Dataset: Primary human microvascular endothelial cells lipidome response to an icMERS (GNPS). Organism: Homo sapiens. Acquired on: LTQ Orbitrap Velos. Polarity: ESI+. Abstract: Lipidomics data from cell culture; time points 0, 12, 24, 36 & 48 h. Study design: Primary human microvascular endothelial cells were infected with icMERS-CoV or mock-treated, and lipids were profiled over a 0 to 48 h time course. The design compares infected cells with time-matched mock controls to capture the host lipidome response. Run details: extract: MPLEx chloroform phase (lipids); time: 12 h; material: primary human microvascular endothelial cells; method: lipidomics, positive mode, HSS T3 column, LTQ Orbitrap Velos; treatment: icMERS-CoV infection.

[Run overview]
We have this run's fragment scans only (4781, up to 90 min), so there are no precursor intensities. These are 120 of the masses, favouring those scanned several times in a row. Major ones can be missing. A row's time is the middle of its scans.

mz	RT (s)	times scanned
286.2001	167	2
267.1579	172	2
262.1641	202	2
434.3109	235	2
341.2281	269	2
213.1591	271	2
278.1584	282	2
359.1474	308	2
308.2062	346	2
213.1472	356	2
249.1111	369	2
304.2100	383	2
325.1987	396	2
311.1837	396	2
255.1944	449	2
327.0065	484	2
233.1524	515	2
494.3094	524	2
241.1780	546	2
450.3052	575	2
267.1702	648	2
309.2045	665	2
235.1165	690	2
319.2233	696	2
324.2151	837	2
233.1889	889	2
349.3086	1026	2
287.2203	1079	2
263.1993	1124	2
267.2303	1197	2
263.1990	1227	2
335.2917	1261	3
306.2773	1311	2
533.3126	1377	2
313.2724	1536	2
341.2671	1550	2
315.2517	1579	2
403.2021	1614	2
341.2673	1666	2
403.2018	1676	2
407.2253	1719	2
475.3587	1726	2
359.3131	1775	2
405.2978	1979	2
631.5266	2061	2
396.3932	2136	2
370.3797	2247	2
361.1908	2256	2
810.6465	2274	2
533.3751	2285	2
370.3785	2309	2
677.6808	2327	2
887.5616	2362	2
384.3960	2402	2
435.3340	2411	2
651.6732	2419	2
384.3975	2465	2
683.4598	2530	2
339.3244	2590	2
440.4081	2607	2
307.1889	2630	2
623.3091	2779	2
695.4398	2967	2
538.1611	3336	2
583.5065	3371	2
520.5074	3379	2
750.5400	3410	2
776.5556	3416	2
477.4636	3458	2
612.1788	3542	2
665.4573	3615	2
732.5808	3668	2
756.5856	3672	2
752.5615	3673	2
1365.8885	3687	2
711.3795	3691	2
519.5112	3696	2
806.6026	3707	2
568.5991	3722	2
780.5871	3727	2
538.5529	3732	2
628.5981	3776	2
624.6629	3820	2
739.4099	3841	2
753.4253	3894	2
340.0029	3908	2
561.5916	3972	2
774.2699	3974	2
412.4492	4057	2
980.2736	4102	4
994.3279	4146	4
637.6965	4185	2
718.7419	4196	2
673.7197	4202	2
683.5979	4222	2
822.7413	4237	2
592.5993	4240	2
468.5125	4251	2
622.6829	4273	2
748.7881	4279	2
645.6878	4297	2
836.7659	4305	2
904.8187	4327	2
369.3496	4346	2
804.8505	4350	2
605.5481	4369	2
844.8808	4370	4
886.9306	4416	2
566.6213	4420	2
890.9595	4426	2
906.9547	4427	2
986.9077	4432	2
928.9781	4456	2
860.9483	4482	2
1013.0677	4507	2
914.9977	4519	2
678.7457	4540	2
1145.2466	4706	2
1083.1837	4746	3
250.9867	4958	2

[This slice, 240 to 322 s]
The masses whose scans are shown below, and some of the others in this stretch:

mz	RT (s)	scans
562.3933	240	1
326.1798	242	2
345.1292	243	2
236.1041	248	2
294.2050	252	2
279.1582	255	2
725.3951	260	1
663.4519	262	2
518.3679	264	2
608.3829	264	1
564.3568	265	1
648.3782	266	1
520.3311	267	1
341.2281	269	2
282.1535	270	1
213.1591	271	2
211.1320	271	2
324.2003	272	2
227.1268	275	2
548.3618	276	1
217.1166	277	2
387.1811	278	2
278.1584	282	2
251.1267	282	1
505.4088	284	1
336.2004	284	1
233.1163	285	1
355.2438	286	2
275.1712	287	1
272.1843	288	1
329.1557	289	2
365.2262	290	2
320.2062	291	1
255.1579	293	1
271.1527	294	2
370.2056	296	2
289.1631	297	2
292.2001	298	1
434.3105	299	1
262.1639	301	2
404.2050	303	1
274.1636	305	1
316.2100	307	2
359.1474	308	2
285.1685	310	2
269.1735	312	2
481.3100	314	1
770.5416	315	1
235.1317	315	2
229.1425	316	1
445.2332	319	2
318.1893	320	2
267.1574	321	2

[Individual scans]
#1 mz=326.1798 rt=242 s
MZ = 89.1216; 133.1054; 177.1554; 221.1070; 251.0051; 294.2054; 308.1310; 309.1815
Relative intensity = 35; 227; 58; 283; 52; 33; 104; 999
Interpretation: Composition C13H28NO8+; not identified further. This scan alone may not settle the call. Some main peaks are unassigned, so the spectrum may be mixed.

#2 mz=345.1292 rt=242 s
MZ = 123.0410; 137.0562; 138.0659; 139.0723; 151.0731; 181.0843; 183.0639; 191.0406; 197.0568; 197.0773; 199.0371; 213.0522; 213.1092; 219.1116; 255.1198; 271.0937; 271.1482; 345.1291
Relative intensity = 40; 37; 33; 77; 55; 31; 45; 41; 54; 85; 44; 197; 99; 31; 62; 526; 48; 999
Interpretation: Unknown.

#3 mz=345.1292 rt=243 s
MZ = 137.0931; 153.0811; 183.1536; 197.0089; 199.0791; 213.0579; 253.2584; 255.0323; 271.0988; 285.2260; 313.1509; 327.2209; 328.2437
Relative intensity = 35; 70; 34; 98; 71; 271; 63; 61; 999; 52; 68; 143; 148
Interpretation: Best ion formula, uncertain: C17H22NaO6+.

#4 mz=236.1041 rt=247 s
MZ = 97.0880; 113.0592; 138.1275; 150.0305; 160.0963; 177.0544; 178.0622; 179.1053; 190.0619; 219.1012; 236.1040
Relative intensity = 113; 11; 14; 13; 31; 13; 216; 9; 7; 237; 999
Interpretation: By mass alone: 160.0963 C7H14NO3+, 138.1275 C9H16N+.

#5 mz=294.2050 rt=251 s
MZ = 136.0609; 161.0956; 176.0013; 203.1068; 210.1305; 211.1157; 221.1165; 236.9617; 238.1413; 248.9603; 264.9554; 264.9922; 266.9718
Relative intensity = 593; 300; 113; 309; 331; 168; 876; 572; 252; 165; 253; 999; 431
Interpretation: Best ion formula, uncertain: C17H28NO3+. This scan alone may not settle the call.

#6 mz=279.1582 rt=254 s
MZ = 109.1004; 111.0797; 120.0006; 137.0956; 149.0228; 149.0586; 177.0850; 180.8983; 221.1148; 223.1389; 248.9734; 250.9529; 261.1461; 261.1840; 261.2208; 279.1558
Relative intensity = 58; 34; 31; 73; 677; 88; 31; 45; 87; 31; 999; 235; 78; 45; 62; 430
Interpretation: Best ion formula, uncertain: C16H23O4+.

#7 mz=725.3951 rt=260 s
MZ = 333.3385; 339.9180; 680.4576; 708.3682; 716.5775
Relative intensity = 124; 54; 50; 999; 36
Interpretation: Candidate ion formulas, none certain: C40H57N2O10+, score 0.47. Mass differences fit NH3 to 708.3682.

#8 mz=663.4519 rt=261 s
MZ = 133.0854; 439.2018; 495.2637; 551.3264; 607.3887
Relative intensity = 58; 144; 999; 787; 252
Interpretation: [M+H]+ of C42H63O4P; probably Tris(2,4-di-tert-butylphenyl)phosphate, CC(C)(C)c1ccc(OP(=O)(Oc2ccc(C(C)(C)C)cc2C(C)(C)C)Oc2ccc(C(C)(C)C)cc2C(C)(C)C)c(C(C)(C)C)c1 or a near isomer. Class: Organic phosphoric acids and derivatives.
Possible structures for C42H63O4P [M+H]+ (probability): Tris(2,4-di-tert-butylphenyl)phosphate, CC(C)(C)c1ccc(OP(=O)(Oc2ccc(C(C)(C)C)cc2C(C)(C)C)Oc2ccc(C(C)(C)C)cc2C(C)(C)C)c(C(C)(C)C)c1, p=40% | tris(3,5-ditert-butylphenyl) phosphate, CC(C)(C)c1cc(OP(=O)(Oc2cc(C(C)(C)C)cc(C(C)(C)C)c2)Oc2cc(C(C)(C)C)cc(C(C)(C)C)c2)cc(C(C)(C)C)c1, p=4% | other, p=56%
Fragment ions: 607.3887: C38H56O4P+ loss of C4H8 | 551.3264: C34H48O4P+ | 495.2637: C30H40O4P+ | 439.2018: C26H32O4P+

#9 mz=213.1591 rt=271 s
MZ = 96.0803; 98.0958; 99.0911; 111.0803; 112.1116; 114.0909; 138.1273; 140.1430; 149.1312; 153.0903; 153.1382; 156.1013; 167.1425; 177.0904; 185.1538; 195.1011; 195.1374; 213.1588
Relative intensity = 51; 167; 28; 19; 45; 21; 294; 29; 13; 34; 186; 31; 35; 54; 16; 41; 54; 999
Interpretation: Best ion formula, uncertain: C11H21N2O2+.
Fragment ions: 213.1588: precursor | 156.1013: C8H14NO2+ loss of C3H7N | 153.1382: C9H17N2+ loss of C2H4O2 | 153.0903: C9H13O2+ loss of C2H8N2 | 140.1430: C9H18N+ loss of C2H3NO2 | 138.1273: C9H16N+ loss of C2H5NO2 | 114.0909: C6H12NO+ loss of C5H9NO | 112.1116: C7H14N+ | 111.0803: C7H11O+ | 99.0911: C5H11N2+ | 98.0958: C6H12N+ | 96.0803: C6H10N+

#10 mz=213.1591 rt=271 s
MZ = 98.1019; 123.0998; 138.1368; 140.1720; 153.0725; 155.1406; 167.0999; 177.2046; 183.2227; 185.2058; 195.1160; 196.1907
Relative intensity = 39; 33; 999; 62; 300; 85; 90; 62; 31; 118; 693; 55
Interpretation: Best ion formula, uncertain: C11H21N2O2+. This scan alone may not settle the call. Some main peaks are unassigned, so the spectrum may be mixed.

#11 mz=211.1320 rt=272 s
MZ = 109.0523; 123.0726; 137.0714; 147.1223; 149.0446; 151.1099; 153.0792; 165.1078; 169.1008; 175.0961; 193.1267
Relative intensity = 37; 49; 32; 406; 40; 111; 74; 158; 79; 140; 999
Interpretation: Composition C12H19O3+; not identified further. This scan alone may not settle the call. Some main peaks are unassigned, so the spectrum may be mixed.

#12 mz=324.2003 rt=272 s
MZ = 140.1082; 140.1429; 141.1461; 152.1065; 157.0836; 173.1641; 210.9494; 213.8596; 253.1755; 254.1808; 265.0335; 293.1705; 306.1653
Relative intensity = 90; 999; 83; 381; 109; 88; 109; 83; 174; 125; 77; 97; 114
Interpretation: Candidate ion formulas, none certain: C14H30NO7+, score 0.11. By mass alone: 152.1065 C9H14NO+, 140.1429 C9H18N+.

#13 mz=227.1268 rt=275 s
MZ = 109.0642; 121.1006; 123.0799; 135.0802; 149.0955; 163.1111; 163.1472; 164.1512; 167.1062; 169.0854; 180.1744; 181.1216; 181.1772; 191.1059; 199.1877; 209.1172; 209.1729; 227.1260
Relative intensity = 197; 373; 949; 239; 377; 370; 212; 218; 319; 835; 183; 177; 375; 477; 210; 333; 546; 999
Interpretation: Ion C12H19O4+, likely [M+H]+ of C12H18O4; structure open.
Fragment ions: 227.1260: precursor | 209.1172: C12H17O3+ loss of H2O | 191.1059: C12H15O2+ loss of 2 H2O | 181.1216: C11H17O2+ loss of CH2O2 | 169.0854: C9H13O3+ loss of C3H6O | 167.1062: C10H15O2+ loss of C2H4O2 | 163.1111: C11H15O+ loss of CH2O2 + H2O | 149.0955: C10H13O+ loss of C2H6O3 | 135.0802: C9H11O+ loss of C3H8O3 | 123.0799: C8H11O+ | 121.1006: C9H13+ | 109.0642: C7H9O+

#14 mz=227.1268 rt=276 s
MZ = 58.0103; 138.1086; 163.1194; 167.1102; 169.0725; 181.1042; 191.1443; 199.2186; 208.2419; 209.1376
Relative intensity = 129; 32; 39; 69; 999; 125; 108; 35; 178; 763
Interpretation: Composition C12H19O4+; not identified further. This scan alone may not settle the call. Some main peaks are unassigned, so the spectrum may be mixed.

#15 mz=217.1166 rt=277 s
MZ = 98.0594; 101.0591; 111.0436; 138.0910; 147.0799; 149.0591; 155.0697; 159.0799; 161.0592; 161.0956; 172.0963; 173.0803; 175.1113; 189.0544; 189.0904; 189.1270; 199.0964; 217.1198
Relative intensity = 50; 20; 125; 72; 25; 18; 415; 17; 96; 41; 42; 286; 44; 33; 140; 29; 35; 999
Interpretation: Mass differences fit CH3NO to 172.0963. By mass alone: 155.0697 C8H11O3+, 138.0910 C8H12NO+.

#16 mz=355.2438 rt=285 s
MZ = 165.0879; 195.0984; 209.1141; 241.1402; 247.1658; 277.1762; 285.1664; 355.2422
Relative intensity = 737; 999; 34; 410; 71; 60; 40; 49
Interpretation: Candidate ion formulas, none certain: C18H36NaO5+, score 0.10.

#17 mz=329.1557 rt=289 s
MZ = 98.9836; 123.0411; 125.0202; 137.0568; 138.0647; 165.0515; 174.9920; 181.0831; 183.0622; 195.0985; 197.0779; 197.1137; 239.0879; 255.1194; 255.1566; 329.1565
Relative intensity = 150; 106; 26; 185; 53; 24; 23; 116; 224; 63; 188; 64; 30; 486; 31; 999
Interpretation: Candidate ion formulas, none certain: C14H26NaO7+, score 0.10. Mass differences fit C5H8O4 to 197.1137.

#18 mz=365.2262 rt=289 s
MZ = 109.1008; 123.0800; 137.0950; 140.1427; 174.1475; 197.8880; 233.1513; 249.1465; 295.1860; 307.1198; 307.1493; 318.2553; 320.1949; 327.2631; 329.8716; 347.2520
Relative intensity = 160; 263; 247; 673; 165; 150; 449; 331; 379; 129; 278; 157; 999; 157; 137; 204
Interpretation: By mass alone: 140.1427 C9H18N+, 109.1008 C8H13+.

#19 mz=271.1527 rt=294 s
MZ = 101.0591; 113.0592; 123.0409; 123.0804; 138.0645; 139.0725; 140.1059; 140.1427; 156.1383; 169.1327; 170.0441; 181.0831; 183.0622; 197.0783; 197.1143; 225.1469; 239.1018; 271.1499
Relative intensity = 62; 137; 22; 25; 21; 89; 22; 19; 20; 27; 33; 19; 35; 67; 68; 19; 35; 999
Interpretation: Mass differences fit CH2O2 to 225.1469. By mass alone: 140.1427 C9H18N+, 123.0804 C8H11O+.

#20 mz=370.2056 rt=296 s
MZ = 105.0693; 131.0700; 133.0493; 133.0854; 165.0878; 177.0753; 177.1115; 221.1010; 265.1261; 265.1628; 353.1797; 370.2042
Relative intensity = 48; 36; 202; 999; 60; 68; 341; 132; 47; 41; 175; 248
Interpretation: Candidate ion formulas, none certain: C15H32NO9+, score 0.82. If right, neutral C15H28O9, [M+NH4]+. Under C15H32NO9+: fragment formulas: 353.1797 C15H29O9+, 265.1628 C12H25O6+, 265.1261 C11H21O7+, 221.1010 C9H17O6+, 177.1115 C8H17O4+, 177.0753 C7H13O5+, 133.0854 C6H13O3+, 133.0493 C5H9O4+, 105.0693 C8H9+. Mass differences fit NH3 to 353.1797.

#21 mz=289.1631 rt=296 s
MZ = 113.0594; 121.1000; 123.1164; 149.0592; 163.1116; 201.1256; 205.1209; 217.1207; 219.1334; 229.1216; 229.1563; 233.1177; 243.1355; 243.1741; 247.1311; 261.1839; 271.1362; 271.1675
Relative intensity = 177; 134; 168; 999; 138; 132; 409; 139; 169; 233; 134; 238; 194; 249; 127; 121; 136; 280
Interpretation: Best ion formula, uncertain: C14H25O6+. Another ion of the same compound would help confirm this.
Fragment ions: 217.1207: C14H17O2+ | 205.1209: C13H17O2+ | 163.1116: C11H15O+ | 149.0592: C9H9O2+ | 123.1164: C9H15+ | 121.1000: C9H13+ | 113.0594: C6H9O2+

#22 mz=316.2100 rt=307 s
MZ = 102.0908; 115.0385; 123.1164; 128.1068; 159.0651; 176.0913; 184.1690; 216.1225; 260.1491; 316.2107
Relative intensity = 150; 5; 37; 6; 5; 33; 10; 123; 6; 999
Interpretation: [M+H]+ of C16H29NO5; a weak lead is COC(=O)CCC(=O)OCCN1C(C)(C)CC(O)CC1(C)C or something close to it. Class: Fatty Acyls.
Possible structures for C16H29NO5 [M+H]+ (probability): COC(=O)CCC(=O)OCCN1C(C)(C)CC(O)CC1(C)C, p=44% | C=C(CC(=O)OC)OOCCN1C(C)(C)CC(O)CC1(C)C, p=7% | COC(=O)CCC(=O)OCCN1C(C)(C)CCC(O)C1(C)C, p=5% | other, p=44%
Fragment ions: 316.2107: precursor | 216.1225: C10H18NO4+ | 184.1690: C11H22NO+ | 176.0913: C7H14NO4+ | 128.1068: C7H14NO+ | 123.1164: C9H15+ | 102.0908: C5H12NO+

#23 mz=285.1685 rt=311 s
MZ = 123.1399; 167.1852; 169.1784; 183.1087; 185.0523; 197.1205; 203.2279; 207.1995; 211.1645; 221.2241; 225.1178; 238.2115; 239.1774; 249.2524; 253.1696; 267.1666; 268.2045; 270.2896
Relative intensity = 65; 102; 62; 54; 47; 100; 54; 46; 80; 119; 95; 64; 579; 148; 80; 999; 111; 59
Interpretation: Best ion formula, uncertain: C15H25O5+. This scan alone may not settle the call. Some main peaks are unassigned, so the spectrum may be mixed.

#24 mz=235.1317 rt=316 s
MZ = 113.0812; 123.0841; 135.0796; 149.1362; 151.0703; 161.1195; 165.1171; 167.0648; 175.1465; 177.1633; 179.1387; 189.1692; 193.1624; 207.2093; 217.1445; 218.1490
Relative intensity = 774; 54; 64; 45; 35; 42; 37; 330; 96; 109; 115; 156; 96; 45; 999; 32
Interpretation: Composition C14H19O3+; not identified further. This scan alone may not settle the call. Some main peaks are unassigned, so the spectrum may be mixed.

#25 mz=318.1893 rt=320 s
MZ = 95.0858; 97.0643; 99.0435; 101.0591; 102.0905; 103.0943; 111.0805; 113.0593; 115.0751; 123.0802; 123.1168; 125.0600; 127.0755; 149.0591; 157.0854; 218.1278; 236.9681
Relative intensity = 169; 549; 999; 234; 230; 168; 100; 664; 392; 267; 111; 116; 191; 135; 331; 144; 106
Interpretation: Candidate ion formulas, none certain: C15H28NO6+, score 0.86. If right, neutral C15H27NO6, [M+H]+. Under C15H28NO6+: fragment formulas: 157.0854 C8H13O3+, 149.0591 C9H9O2+, 127.0755 C7H11O2+, 125.0600 C7H9O2+, 123.1168 C9H15+, 123.0802 C8H11O+, 115.0751 C6H11O2+, 113.0593 C6H9O2+, 111.0805 C7H11O+, 102.0905 C5H12NO+, 101.0591 C5H9O2+, 99.0435 C5H7O2+, 97.0643 C6H9O+, 95.0858 C7H11+.

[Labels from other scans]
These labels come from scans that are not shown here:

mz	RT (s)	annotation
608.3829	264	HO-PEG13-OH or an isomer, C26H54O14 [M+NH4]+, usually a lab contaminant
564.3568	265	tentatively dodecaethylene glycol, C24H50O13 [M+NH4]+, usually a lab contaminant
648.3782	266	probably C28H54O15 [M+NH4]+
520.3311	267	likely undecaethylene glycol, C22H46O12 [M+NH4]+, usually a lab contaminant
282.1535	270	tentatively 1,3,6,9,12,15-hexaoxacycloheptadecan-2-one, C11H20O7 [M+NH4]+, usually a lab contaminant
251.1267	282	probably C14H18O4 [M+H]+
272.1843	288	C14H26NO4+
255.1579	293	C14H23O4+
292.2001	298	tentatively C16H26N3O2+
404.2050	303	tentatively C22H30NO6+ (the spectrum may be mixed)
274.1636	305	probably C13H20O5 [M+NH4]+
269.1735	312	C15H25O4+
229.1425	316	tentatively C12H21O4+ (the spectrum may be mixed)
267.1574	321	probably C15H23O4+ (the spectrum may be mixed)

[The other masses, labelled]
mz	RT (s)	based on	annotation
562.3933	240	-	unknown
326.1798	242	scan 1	probably C13H28NO8+ (the spectrum may be mixed)
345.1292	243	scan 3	tentatively C17H22NaO6+
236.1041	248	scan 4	unknown
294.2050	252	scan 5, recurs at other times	tentatively C17H28NO3+ (perhaps background, or a peak's tail)
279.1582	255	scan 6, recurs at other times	tentatively C16H23O4+ (perhaps background, or a peak's tail)
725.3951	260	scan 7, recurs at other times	unknown (perhaps background, or a peak's tail)
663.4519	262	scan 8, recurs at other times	likely Tris(2,4-di-tert-butylphenyl)phosphate or an isomer, C42H63O4P [M+H]+, usually a lab contaminant (perhaps background, or a peak's tail)
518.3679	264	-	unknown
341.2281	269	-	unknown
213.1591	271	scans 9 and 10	tentatively C11H21N2O2+
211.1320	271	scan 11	probably C12H19O3+ (the spectrum may be mixed)
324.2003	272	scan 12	unknown
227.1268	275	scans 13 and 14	probably C12H18O4 [M+H]+
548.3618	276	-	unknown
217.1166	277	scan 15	unknown
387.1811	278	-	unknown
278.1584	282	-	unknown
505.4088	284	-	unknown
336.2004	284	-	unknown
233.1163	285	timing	probably [M+H-H2O]+ of the molecule that gives 251.1267 (C14H18O4)
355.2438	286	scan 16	unknown
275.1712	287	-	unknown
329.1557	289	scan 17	unknown
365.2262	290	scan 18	unknown
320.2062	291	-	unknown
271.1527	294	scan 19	unknown
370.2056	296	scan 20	unknown
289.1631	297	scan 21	tentatively C14H25O6+
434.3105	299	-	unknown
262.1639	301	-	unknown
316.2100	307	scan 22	tentatively COC(=O)CCC(=O)OCCN1C(C)(C)CC(O)CC1(C)C or an isomer, C16H29NO5 [M+H]+, usually a lab contaminant
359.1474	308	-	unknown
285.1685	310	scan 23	tentatively C15H25O5+ (the spectrum may be mixed)
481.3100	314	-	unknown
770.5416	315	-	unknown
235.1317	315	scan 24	probably C14H19O3+ (the spectrum may be mixed)
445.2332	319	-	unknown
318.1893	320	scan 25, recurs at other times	unknown (perhaps background, or a peak's tail)

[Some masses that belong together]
- At 282 s, 2 masses probably come from one molecule, C14H18O4: 251.1267 [M+H]+ and 233.1163 [M+H-H2O]+.